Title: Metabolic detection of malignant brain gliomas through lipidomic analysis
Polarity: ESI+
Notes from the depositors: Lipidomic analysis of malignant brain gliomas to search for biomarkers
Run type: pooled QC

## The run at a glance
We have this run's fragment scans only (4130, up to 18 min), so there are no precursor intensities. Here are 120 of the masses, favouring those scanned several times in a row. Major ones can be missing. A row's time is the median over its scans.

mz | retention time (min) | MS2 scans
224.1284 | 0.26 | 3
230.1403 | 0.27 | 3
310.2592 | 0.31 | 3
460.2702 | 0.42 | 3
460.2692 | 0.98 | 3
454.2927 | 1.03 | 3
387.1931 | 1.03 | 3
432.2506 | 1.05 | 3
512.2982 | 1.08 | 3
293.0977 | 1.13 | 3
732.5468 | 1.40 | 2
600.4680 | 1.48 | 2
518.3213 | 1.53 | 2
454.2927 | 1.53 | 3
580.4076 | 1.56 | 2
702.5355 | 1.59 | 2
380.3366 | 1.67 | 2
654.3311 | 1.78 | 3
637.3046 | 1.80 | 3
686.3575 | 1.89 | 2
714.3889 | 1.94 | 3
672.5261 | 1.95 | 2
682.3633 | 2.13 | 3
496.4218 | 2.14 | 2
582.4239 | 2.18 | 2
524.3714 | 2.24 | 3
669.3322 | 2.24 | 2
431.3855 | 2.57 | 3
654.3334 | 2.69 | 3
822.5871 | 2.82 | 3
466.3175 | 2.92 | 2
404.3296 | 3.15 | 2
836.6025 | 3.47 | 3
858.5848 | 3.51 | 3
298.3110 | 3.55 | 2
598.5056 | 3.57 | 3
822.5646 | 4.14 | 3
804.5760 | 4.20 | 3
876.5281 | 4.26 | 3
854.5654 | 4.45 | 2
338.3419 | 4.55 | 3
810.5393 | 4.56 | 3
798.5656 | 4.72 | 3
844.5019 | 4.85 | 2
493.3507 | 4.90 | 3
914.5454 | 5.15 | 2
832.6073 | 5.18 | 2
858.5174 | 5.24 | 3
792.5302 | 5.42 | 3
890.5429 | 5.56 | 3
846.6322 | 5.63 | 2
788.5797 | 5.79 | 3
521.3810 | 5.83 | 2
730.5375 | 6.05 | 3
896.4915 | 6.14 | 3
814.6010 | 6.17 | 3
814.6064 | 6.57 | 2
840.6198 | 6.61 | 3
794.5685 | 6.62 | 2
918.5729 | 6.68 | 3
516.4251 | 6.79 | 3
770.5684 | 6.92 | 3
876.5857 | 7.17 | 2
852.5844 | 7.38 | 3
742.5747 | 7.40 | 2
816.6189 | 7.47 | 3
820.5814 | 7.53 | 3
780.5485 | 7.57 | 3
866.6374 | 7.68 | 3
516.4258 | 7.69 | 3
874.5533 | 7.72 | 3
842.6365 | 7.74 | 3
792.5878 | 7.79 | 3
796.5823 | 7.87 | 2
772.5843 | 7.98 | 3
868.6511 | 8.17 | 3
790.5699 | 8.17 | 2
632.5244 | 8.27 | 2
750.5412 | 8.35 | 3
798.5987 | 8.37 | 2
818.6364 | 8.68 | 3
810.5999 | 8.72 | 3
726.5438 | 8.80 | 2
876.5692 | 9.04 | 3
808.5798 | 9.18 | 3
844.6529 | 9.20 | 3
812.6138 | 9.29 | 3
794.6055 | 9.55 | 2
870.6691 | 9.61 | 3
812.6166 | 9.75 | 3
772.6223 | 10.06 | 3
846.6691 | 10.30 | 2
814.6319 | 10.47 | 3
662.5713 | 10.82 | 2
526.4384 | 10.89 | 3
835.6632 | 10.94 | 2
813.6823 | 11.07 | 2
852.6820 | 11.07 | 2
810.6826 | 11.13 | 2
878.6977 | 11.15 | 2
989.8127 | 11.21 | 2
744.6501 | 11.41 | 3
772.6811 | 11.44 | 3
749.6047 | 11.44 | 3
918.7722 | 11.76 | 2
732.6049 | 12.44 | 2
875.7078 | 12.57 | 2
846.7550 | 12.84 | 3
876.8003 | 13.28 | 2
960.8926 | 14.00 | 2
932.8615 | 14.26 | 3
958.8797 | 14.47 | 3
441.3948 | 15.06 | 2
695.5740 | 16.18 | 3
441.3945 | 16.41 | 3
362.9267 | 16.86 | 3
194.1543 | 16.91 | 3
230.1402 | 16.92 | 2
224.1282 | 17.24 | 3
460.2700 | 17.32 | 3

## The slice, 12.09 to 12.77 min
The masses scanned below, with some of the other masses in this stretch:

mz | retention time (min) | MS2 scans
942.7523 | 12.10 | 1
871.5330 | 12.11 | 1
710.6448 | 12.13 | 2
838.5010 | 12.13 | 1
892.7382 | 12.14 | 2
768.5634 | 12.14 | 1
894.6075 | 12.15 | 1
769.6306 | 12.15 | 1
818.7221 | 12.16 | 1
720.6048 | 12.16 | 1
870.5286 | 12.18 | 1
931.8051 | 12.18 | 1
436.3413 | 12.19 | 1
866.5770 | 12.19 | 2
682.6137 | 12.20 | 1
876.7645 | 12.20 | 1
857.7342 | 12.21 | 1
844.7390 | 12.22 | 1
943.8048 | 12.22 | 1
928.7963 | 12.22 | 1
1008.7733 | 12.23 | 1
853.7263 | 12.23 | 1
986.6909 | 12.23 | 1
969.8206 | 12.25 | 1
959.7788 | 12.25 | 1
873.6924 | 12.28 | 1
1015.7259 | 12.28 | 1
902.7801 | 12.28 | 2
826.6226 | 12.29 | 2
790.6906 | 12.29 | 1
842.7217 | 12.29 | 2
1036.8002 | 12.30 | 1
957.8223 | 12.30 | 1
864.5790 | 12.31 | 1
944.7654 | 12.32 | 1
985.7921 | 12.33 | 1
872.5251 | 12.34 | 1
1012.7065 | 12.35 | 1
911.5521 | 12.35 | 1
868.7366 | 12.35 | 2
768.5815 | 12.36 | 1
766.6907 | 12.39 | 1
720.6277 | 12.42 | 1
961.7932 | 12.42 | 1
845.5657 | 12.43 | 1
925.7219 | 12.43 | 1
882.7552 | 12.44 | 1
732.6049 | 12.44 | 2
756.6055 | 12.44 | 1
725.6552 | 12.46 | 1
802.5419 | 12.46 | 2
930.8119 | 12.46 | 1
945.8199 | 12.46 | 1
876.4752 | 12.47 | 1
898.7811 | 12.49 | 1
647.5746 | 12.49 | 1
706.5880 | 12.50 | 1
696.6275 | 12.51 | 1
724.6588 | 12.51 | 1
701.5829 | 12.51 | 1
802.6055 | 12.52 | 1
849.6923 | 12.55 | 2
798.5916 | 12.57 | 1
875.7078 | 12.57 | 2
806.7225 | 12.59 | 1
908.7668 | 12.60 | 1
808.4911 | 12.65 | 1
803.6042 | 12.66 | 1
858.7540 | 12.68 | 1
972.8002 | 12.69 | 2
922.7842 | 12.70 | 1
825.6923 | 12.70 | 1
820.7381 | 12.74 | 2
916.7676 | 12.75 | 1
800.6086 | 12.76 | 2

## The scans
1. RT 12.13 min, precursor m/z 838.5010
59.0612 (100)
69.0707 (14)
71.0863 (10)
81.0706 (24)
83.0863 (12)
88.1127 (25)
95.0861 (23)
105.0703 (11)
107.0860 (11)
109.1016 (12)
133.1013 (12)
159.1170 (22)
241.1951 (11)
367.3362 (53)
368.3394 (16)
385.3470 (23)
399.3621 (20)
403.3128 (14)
Low-mass fragments fit 159.1170 C12H15+, 133.1013 C10H13+, 109.1016 C8H13+, 107.0860 C8H11+, 105.0703 C8H9+, 95.0861 C7H11+, 88.1127 C5H14N+, 83.0863 C6H11+, 81.0706 C6H9+, 71.0863 C5H11+, 69.0707 C5H9+, 59.0612 C2H7N2+. No formula scored well. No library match.

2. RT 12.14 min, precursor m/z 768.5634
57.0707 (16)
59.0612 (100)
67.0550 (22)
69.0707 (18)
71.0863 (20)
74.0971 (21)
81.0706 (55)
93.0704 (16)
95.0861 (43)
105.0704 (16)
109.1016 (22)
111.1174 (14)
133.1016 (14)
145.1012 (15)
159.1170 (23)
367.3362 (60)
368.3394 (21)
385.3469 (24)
Low-mass fragments fit 159.1170 C12H15+, 145.1012 C11H13+, 133.1016 C10H13+, 111.1174 C8H15+, 109.1016 C8H13+, 105.0704 C8H9+, 95.0861 C7H11+, 93.0704 C7H9+, 81.0706 C6H9+, 74.0971 C4H12N+, 71.0863 C5H11+, 69.0707 C5H9+, 67.0550 C5H7+, 59.0612 C2H7N2+, 57.0707 C4H9+. No formula scored well. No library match.

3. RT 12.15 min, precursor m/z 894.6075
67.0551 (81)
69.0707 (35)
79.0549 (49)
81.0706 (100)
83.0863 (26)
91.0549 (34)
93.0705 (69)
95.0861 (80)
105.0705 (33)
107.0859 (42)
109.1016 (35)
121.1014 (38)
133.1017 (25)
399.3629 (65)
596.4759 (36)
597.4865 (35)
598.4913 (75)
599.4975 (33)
Low-mass fragments fit 133.1017 C10H13+, 121.1014 C9H13+, 109.1016 C8H13+, 107.0859 C8H11+, 105.0705 C8H9+, 95.0861 C7H11+, 93.0705 C7H9+, 91.0549 C7H7+, 83.0863 C6H11+, 81.0706 C6H9+, 79.0549 C6H7+, 69.0707 C5H9+, 67.0551 C5H7+. Often a marker: 91.0549 (benzyl or tropylium); isomers are possible. No formula scored well. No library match.

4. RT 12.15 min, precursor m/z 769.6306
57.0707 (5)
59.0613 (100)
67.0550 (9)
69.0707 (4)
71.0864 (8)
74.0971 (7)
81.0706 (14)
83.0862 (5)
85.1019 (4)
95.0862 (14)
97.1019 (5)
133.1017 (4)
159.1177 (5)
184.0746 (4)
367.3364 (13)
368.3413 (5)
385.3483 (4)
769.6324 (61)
Best ion formula, uncertain: C47H86NaO6+. A better scan would help confirm this.

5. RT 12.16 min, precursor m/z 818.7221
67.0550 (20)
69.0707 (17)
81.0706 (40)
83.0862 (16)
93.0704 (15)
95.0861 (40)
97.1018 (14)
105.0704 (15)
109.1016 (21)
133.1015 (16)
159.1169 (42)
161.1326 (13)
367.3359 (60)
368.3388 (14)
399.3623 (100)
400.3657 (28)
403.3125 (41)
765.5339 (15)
Best ion formula, uncertain: C51H96NO6+.
Peaks:
67.0550 C5H7+
69.0707 C5H9+
81.0706 C6H9+
83.0862 C6H11+
93.0704 C7H9+
95.0861 C7H11+
97.1018 C7H13+
105.0704 C8H9+
109.1016 C8H13+
133.1015 C10H13+
159.1169 C12H15+
161.1326 C12H17+
367.3359 C27H43+
399.3623 C28H47O+

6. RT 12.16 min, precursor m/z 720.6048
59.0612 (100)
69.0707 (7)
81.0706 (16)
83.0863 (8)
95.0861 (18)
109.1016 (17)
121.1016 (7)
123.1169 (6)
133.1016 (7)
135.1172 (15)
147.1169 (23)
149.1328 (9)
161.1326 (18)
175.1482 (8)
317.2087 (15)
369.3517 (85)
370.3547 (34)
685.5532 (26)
Low-mass fragments fit 161.1326 C12H17+, 149.1328 C11H17+, 147.1169 C11H15+, 135.1172 C10H15+, 133.1016 C10H13+, 123.1169 C9H15+, 121.1016 C9H13+, 109.1016 C8H13+, 95.0861 C7H11+, 83.0863 C6H11+, 81.0706 C6H9+, 69.0707 C5H9+, 59.0612 C2H7N2+. No formula scored well. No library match.

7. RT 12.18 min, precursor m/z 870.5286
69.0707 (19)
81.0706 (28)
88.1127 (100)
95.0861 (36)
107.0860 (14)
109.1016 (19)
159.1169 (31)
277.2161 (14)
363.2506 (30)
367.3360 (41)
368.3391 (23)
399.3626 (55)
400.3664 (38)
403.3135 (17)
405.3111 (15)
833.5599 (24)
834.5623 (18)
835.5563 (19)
Low-mass fragments fit 159.1169 C12H15+, 109.1016 C8H13+, 107.0860 C8H11+, 95.0861 C7H11+, 88.1127 C5H14N+, 81.0706 C6H9+, 69.0707 C5H9+. No formula scored well. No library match.

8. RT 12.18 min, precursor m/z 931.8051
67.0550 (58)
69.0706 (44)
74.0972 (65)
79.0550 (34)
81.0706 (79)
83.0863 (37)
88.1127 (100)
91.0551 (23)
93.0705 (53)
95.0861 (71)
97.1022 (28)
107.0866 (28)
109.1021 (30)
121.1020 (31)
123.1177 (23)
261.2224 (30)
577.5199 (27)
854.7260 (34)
Best ion formula, uncertain: C57H107N2O7+. Another ion of the same compound would help confirm this.
Peaks:
67.0550 C5H7+
69.0706 C5H9+
74.0972 C4H12N+
79.0550 C6H7+
81.0706 C6H9+
83.0863 C6H11+
88.1127 C5H14N+
91.0551 C7H7+
93.0705 C7H9+
95.0861 C7H11+
97.1022 C7H13+
107.0866 C8H11+
109.1021 C8H13+
121.1020 C9H13+
123.1177 C9H15+
261.2224 C18H29O+
854.7260 C54H96NO6+

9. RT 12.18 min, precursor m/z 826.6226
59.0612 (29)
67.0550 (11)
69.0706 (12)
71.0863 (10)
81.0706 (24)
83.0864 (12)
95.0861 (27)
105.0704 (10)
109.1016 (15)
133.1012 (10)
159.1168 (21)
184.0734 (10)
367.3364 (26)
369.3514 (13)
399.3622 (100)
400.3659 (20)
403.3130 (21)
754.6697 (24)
Low-mass fragments fit 159.1168 C12H15+, 133.1012 C10H13+, 109.1016 C8H13+, 105.0704 C8H9+, 95.0861 C7H11+, 83.0864 C6H11+, 81.0706 C6H9+, 71.0863 C5H11+, 69.0706 C5H9+, 67.0550 C5H7+, 59.0612 C2H7N2+. No formula scored well. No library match.

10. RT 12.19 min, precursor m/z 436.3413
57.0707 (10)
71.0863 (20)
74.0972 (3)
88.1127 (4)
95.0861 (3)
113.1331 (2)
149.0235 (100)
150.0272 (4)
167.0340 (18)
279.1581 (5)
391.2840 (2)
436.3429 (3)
C26H46NO4+; most likely C26H42O4 as [M+NH4]+. No structure assigned.
Possible structures for C26H42O4 [M+NH4]+ (probability):
0.11 Dinonyl phthalate, CCCCCCCCCOC(=O)c1ccccc1C(=O)OCCCCCCCCC
0.05 Octyl decyl phthalate, CCCCCCCCCCOC(=O)c1ccccc1C(=O)OCCCCCCCC
0.04 1-O-heptyl 2-O-undecyl benzene-1,2-dicarboxylate, CCCCCCCCCCCOC(=O)c1ccccc1C(=O)OCCCCCCC
0.03 bis(2-ethylheptyl) benzene-1,2-dicarboxylate, CCCCCC(CC)COC(=O)c1ccccc1C(=O)OCC(CC)CCCCC
0.77 not listed
Peaks:
57.0707 C4H9+
71.0863 C5H11+
149.0235 C8H5O3+
167.0340 C8H7O4+
436.3429 C26H46NO4+ precursor

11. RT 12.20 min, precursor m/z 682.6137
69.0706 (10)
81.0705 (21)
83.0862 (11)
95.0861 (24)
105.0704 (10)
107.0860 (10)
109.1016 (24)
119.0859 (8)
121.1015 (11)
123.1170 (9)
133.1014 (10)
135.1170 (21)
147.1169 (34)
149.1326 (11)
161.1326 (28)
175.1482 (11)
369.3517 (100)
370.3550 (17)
Likely the lipid CE 18:2;O (C45H76O3, [M+NH4]+).
Peaks:
69.0706 C5H9+
81.0705 C6H9+
83.0862 C6H11+
95.0861 C7H11+
105.0704 C8H9+
107.0860 C8H11+
109.1016 C8H13+
119.0859 C9H11+
121.1015 C9H13+
123.1170 C9H15+
133.1014 C10H13+
135.1170 C10H15+
147.1169 C11H15+
149.1326 C11H17+
161.1326 C12H17+
175.1482 C13H19+
369.3517 C27H45+

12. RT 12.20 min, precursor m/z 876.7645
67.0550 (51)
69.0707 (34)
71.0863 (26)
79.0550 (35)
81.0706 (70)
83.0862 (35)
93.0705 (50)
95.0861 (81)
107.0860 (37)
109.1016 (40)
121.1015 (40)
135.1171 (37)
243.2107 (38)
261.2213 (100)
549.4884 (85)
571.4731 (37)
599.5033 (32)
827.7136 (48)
Best ion formula, uncertain: C54H102NO7+.
Peaks:
67.0550 C5H7+
69.0707 C5H9+
71.0863 C5H11+
79.0550 C6H7+
81.0706 C6H9+
83.0862 C6H11+
93.0705 C7H9+
95.0861 C7H11+
107.0860 C8H11+
109.1016 C8H13+
121.1015 C9H13+
135.1171 C10H15+
243.2107 C18H27+
261.2213 C18H29O+
549.4884 C35H65O4+
827.7136 C53H95O6+

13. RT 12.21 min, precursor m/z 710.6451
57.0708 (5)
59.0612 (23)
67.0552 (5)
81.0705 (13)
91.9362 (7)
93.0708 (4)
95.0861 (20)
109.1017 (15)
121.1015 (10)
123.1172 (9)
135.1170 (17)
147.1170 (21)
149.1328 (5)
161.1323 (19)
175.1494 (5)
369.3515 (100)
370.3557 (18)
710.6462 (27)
Tentatively the lipid CE 20:2;O (C47H80O3, [M+NH4]+).
Peaks:
57.0708 C4H9+
67.0552 C5H7+
81.0705 C6H9+
93.0708 C7H9+
95.0861 C7H11+
109.1017 C8H13+
121.1015 C9H13+
123.1172 C9H15+
135.1170 C10H15+
147.1170 C11H15+
149.1328 C11H17+
161.1323 C12H17+
175.1494 C13H19+
369.3515 C27H45+
710.6462 C47H84NO3+ precursor

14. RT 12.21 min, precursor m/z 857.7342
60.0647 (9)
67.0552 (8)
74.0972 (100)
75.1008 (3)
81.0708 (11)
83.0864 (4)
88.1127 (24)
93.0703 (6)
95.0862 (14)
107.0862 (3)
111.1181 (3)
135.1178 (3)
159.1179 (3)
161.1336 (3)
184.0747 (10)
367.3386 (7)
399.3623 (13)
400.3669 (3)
Best ion formula, uncertain: C53H97N2O6+. Another ion of the same compound would help confirm this.
Peaks:
67.0552 C5H7+
74.0972 C4H12N+
81.0708 C6H9+
88.1127 C5H14N+
93.0703 C7H9+
95.0862 C7H11+
367.3386 C27H43+

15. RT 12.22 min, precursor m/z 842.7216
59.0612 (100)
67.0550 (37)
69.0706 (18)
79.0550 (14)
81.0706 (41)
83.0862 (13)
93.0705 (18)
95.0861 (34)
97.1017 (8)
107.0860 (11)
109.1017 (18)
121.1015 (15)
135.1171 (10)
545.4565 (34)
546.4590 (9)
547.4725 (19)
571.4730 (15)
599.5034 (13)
Best ion formula, uncertain: C53H96NO6+.
Peaks:
67.0550 C5H7+
69.0706 C5H9+
79.0550 C6H7+
81.0706 C6H9+
83.0862 C6H11+
93.0705 C7H9+
95.0861 C7H11+
97.1017 C7H13+
107.0860 C8H11+
109.1017 C8H13+
121.1015 C9H13+
135.1171 C10H15+
545.4565 C35H61O4+
547.4725 C35H63O4+
571.4730 C37H63O4+
599.5034 C39H67O4+

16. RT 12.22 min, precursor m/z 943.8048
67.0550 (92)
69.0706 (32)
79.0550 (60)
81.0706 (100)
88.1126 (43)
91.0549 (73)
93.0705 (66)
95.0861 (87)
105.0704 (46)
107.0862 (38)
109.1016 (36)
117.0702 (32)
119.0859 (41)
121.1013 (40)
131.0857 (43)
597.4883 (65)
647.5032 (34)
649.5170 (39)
Best ion formula, uncertain: C58H107N2O7+. Another ion of the same compound would help confirm this.
Peaks:
67.0550 C5H7+
69.0706 C5H9+
79.0550 C6H7+
81.0706 C6H9+
88.1126 C5H14N+
91.0549 C7H7+
93.0705 C7H9+
95.0861 C7H11+
105.0704 C8H9+
107.0862 C8H11+
109.1016 C8H13+
117.0702 C9H9+
119.0859 C9H11+
121.1013 C9H13+
131.0857 C10H11+
647.5032 C38H67N2O6+
649.5170 C38H69N2O6+

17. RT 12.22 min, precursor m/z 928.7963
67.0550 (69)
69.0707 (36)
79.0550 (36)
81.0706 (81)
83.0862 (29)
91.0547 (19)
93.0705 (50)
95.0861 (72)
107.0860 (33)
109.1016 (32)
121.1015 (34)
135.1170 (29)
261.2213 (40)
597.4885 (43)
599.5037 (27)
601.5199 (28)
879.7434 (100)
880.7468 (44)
Best ion formula, uncertain: C58H106NO7+.
Peaks:
67.0550 C5H7+
69.0707 C5H9+
79.0550 C6H7+
81.0706 C6H9+
83.0862 C6H11+
91.0547 C7H7+
93.0705 C7H9+
95.0861 C7H11+
107.0860 C8H11+
109.1016 C8H13+
121.1015 C9H13+
135.1170 C10H15+
261.2213 C18H29O+
597.4885 C39H65O4+
599.5037 C39H67O4+
601.5199 C39H69O4+
879.7434 C57H99O6+

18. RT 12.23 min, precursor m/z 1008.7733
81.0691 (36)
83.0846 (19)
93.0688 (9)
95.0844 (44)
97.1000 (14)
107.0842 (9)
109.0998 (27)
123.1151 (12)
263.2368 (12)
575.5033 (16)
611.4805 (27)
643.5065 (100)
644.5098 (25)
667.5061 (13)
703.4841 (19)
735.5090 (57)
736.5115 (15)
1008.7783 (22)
No formula scored well. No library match.

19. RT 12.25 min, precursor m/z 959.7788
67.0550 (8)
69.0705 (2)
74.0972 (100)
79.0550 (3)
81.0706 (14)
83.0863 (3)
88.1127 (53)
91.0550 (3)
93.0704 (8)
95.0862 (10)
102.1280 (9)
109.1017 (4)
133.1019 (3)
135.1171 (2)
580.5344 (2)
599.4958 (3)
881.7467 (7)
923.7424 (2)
Best ion formula, uncertain: C61H103N2O6+. Another ion of the same compound would help confirm this.
Peaks:
67.0550 C5H7+
74.0972 C4H12N+
81.0706 C6H9+
88.1127 C5H14N+
93.0704 C7H9+
95.0862 C7H11+
102.1280 C6H16N+
881.7467 C60H97O4+ (loss of CH6N2O2)

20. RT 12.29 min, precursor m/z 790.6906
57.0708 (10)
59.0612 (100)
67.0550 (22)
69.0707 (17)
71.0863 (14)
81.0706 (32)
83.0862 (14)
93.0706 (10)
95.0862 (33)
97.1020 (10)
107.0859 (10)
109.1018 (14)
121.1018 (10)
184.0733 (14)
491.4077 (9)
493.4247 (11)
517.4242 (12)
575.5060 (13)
Ion formula C49H92NO6+; adduct and structure open.
Peaks:
57.0708 C4H9+
67.0550 C5H7+
69.0707 C5H9+
71.0863 C5H11+
81.0706 C6H9+
83.0862 C6H11+
93.0706 C7H9+
95.0862 C7H11+
97.1020 C7H13+
107.0859 C8H11+
109.1018 C8H13+
121.1018 C9H13+
493.4247 C31H57O4+
517.4242 C33H57O4+
575.5060 C37H67O4+

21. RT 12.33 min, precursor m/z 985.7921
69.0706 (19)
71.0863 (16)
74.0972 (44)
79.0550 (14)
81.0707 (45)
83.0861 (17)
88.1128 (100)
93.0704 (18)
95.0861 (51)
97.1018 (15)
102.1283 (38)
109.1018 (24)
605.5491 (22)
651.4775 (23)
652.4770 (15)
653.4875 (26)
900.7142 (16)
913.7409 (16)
Best ion formula, uncertain: C63H105N2O6+. Another ion of the same compound would help confirm this.
Peaks:
69.0706 C5H9+
71.0863 C5H11+
74.0972 C4H12N+
79.0550 C6H7+
81.0707 C6H9+
83.0861 C6H11+
88.1128 C5H14N+
93.0704 C7H9+
95.0861 C7H11+
97.1018 C7H13+
102.1283 C6H16N+
109.1018 C8H13+
605.5491 C34H73N2O6+
651.4775 C40H63N2O5+
653.4875 C40H65N2O5+
900.7142 C58H94NO6+ (loss of C5H11N)
913.7409 C59H97N2O5+ (loss of C4H8O)

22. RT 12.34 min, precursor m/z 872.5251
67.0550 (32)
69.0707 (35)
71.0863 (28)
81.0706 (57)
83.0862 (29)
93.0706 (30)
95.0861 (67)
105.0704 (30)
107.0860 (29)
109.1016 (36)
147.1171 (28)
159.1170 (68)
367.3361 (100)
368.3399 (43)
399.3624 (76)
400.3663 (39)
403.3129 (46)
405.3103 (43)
Low-mass fragments fit 159.1170 C12H15+, 147.1171 C11H15+, 109.1016 C8H13+, 107.0860 C8H11+, 105.0704 C8H9+, 95.0861 C7H11+, 93.0706 C7H9+, 83.0862 C6H11+, 81.0706 C6H9+, 71.0863 C5H11+, 69.0707 C5H9+, 67.0550 C5H7+. No formula scored well. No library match.

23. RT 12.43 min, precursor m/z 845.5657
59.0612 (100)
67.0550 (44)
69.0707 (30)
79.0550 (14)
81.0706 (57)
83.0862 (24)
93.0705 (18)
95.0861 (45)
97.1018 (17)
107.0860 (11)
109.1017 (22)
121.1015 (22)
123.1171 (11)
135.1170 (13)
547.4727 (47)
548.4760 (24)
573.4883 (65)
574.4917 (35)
Low-mass fragments fit 135.1170 C10H15+, 123.1171 C9H15+, 121.1015 C9H13+, 109.1017 C8H13+, 107.0860 C8H11+, 97.1018 C7H13+, 95.0861 C7H11+, 93.0705 C7H9+, 83.0862 C6H11+, 81.0706 C6H9+, 79.0550 C6H7+, 69.0707 C5H9+, 67.0550 C5H7+, 59.0612 C2H7N2+. No formula scored well. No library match.

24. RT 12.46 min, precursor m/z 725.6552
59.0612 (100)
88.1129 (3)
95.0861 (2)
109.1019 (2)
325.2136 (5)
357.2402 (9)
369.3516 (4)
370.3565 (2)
Best ion formula, uncertain: C47H85N2O3+. Another ion of the same compound would help confirm this.
Peaks:
59.0612 C2H7N2+

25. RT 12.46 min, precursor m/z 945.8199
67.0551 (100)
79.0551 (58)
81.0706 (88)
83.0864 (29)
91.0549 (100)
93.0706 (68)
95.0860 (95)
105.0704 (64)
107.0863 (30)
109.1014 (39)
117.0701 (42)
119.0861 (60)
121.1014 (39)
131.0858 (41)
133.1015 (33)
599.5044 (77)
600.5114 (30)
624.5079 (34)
Best ion formula, uncertain: C58H109N2O7+. Another ion of the same compound would help confirm this.
Peaks:
67.0551 C5H7+
79.0551 C6H7+
81.0706 C6H9+
83.0864 C6H11+
91.0549 C7H7+
93.0706 C7H9+
95.0860 C7H11+
105.0704 C8H9+
107.0863 C8H11+
109.1014 C8H13+
117.0701 C9H9+
119.0861 C9H11+
121.1014 C9H13+
131.0858 C10H11+
133.1015 C10H13+
624.5079 C36H68N2O6+•

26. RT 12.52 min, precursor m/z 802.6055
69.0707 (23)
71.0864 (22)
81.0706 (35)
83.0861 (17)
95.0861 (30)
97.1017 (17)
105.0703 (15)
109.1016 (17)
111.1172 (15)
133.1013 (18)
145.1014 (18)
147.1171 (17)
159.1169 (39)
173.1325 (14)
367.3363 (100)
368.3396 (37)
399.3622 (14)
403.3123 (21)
Low-mass fragments fit 159.1169 C12H15+, 147.1171 C11H15+, 145.1014 C11H13+, 133.1013 C10H13+, 111.1172 C8H15+, 109.1016 C8H13+, 105.0703 C8H9+, 97.1017 C7H13+, 95.0861 C7H11+, 83.0861 C6H11+, 81.0706 C6H9+, 71.0864 C5H11+, 69.0707 C5H9+. No formula scored well. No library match.

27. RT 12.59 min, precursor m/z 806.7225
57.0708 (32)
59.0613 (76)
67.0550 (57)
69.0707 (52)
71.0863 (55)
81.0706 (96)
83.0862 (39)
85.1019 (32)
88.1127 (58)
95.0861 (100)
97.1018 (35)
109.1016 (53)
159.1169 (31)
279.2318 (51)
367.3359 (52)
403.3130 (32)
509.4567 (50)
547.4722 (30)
Best ion formula, uncertain: C50H96NO6+.
Peaks:
57.0708 C4H9+
67.0550 C5H7+
69.0707 C5H9+
71.0863 C5H11+
81.0706 C6H9+
83.0862 C6H11+
85.1019 C6H13+
95.0861 C7H11+
97.1018 C7H13+
109.1016 C8H13+
159.1169 C12H15+
279.2318 C18H31O2+
367.3359 C27H43+
509.4567 C32H61O4+
547.4722 C35H63O4+

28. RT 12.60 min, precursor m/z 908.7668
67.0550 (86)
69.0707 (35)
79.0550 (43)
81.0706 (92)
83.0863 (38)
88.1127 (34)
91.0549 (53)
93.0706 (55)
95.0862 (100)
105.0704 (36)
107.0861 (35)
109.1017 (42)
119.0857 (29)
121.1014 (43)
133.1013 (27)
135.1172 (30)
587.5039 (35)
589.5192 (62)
Best ion formula, uncertain: C58H102NO6+.
Peaks:
67.0550 C5H7+
69.0707 C5H9+
79.0550 C6H7+
81.0706 C6H9+
83.0863 C6H11+
91.0549 C7H7+
93.0706 C7H9+
95.0862 C7H11+
105.0704 C8H9+
107.0861 C8H11+
109.1017 C8H13+
119.0857 C9H11+
121.1014 C9H13+
133.1013 C10H13+
135.1172 C10H15+
587.5039 C38H67O4+
589.5192 C38H69O4+

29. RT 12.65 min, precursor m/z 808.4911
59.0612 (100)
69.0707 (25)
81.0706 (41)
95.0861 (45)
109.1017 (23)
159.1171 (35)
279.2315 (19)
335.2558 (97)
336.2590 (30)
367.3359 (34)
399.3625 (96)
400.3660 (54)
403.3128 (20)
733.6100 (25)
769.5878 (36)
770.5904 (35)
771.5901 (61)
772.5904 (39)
Low-mass fragments fit 159.1171 C12H15+, 109.1017 C8H13+, 95.0861 C7H11+, 81.0706 C6H9+, 69.0707 C5H9+, 59.0612 C2H7N2+. No formula scored well. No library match.

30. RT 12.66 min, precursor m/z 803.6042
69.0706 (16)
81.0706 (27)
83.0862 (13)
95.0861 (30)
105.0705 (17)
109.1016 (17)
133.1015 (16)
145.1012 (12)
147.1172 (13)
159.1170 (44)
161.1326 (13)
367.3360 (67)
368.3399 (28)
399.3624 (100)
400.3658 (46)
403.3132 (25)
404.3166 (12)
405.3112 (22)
Low-mass fragments fit 161.1326 C12H17+, 159.1170 C12H15+, 147.1172 C11H15+, 145.1012 C11H13+, 133.1015 C10H13+, 109.1016 C8H13+, 105.0705 C8H9+, 95.0861 C7H11+, 83.0862 C6H11+, 81.0706 C6H9+, 69.0706 C5H9+. No formula scored well. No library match.

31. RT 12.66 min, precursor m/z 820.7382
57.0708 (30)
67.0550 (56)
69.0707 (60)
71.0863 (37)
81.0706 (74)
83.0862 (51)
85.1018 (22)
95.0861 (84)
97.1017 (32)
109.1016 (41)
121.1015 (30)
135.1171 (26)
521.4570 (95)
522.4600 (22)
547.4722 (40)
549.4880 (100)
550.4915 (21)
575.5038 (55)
[M+NH4]+ of TG 48:2, C51H94O6 (rule-based lipid annotation).
Peaks:
57.0708 C4H9+
67.0550 C5H7+
69.0707 C5H9+
71.0863 C5H11+
81.0706 C6H9+
83.0862 C6H11+
85.1018 C6H13+
95.0861 C7H11+
97.1017 C7H13+
109.1016 C8H13+
121.1015 C9H13+
135.1171 C10H15+
521.4570 C33H61O4+
547.4722 C35H63O4+
549.4880 C35H65O4+
575.5038 C37H67O4+

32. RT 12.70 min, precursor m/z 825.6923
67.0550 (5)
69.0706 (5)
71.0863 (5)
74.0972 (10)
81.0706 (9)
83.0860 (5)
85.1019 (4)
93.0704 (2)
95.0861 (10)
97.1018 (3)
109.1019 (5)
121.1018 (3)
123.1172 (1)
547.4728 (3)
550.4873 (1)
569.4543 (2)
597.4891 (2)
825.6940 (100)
Elutes with scan 31, and together they fit one molecule, C51H94O6, as [M+NH4]+ there and [M+Na]+ here. That would make the ion C51H94NaO6+.
Peaks:
67.0550 C5H7+
69.0706 C5H9+
71.0863 C5H11+
81.0706 C6H9+
83.0860 C6H11+
85.1019 C6H13+
93.0704 C7H9+
95.0861 C7H11+
97.1018 C7H13+
109.1019 C8H13+
121.1018 C9H13+
123.1172 C9H15+
569.4543 C35H62NaO4+
597.4891 C37H66NaO4+
825.6940 C51H94NaO6+ precursor

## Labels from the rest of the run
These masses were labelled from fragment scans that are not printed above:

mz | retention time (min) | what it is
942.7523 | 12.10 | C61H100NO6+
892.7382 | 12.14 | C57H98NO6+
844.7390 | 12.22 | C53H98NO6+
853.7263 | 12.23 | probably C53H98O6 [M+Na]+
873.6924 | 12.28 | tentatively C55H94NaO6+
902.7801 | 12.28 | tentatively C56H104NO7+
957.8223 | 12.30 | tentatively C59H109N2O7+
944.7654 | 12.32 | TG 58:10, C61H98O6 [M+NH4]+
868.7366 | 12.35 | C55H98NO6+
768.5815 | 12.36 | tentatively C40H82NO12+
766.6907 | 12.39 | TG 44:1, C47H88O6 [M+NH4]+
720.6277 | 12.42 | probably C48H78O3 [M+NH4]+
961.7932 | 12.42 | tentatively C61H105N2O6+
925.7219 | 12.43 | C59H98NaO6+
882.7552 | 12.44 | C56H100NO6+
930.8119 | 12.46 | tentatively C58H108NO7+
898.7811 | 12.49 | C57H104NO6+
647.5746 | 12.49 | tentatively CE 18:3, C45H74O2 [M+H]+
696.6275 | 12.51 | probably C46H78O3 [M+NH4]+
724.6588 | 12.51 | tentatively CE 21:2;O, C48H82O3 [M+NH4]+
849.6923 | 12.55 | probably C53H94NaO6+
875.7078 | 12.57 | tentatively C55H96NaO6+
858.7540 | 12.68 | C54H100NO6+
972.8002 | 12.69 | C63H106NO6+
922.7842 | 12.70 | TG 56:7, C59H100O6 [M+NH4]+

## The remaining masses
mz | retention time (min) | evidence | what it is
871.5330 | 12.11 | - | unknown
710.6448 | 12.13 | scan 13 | tentatively CE 20:2;O, C47H80O3 [M+NH4]+
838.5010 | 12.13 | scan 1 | unknown
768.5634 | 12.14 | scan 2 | unknown
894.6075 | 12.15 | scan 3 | unknown
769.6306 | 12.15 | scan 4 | tentatively C47H86NaO6+
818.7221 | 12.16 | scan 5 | tentatively C51H96NO6+
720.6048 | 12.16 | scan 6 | unknown
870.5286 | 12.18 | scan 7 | unknown
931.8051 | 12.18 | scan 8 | tentatively C57H107N2O7+
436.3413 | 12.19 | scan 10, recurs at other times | probably C26H42O4 [M+NH4]+ (perhaps background, or a peak's tail)
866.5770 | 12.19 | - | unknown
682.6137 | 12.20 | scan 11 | likely CE 18:2;O, C45H76O3 [M+NH4]+
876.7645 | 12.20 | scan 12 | tentatively C54H102NO7+
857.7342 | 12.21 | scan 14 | tentatively C53H97N2O6+
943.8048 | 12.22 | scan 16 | tentatively C58H107N2O7+
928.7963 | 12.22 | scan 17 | tentatively C58H106NO7+
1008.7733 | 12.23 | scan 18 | unknown
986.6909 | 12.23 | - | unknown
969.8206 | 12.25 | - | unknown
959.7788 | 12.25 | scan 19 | tentatively C61H103N2O6+
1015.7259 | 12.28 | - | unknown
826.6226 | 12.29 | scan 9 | unknown
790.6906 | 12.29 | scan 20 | C49H92NO6+
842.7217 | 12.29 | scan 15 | tentatively C53H96NO6+
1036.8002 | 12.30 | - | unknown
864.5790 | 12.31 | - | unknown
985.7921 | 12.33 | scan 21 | tentatively C63H105N2O6+
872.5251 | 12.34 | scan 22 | unknown
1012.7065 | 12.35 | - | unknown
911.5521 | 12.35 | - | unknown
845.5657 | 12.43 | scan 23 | unknown
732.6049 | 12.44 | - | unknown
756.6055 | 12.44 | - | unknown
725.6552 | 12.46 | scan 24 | tentatively C47H85N2O3+
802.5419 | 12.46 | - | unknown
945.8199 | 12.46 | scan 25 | tentatively C58H109N2O7+
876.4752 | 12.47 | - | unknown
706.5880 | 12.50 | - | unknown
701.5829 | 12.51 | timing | probably [M+Na]+ of the molecule that gives 696.6275 (C46H78O3)
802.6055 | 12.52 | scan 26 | unknown
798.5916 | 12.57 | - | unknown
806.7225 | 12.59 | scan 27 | tentatively C50H96NO6+
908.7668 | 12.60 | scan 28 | tentatively C58H102NO6+
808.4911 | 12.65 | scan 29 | unknown
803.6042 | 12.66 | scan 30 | unknown
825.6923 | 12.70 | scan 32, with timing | probably [M+Na]+ of the molecule that gives 820.7381 (TG 48:2)
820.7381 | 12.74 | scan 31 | TG 48:2, C51H94O6 [M+NH4]+
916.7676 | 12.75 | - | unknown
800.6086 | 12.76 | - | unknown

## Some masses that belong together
- At 12.51 min, 2 masses probably come from one molecule, C46H78O3: 696.6275 [M+NH4]+ and 701.5829 [M+Na]+.
- At 12.74 min, 2 masses probably come from one molecule, TG 48:2 (C51H94O6): 820.7381 [M+NH4]+ and 825.6923 [M+Na]+.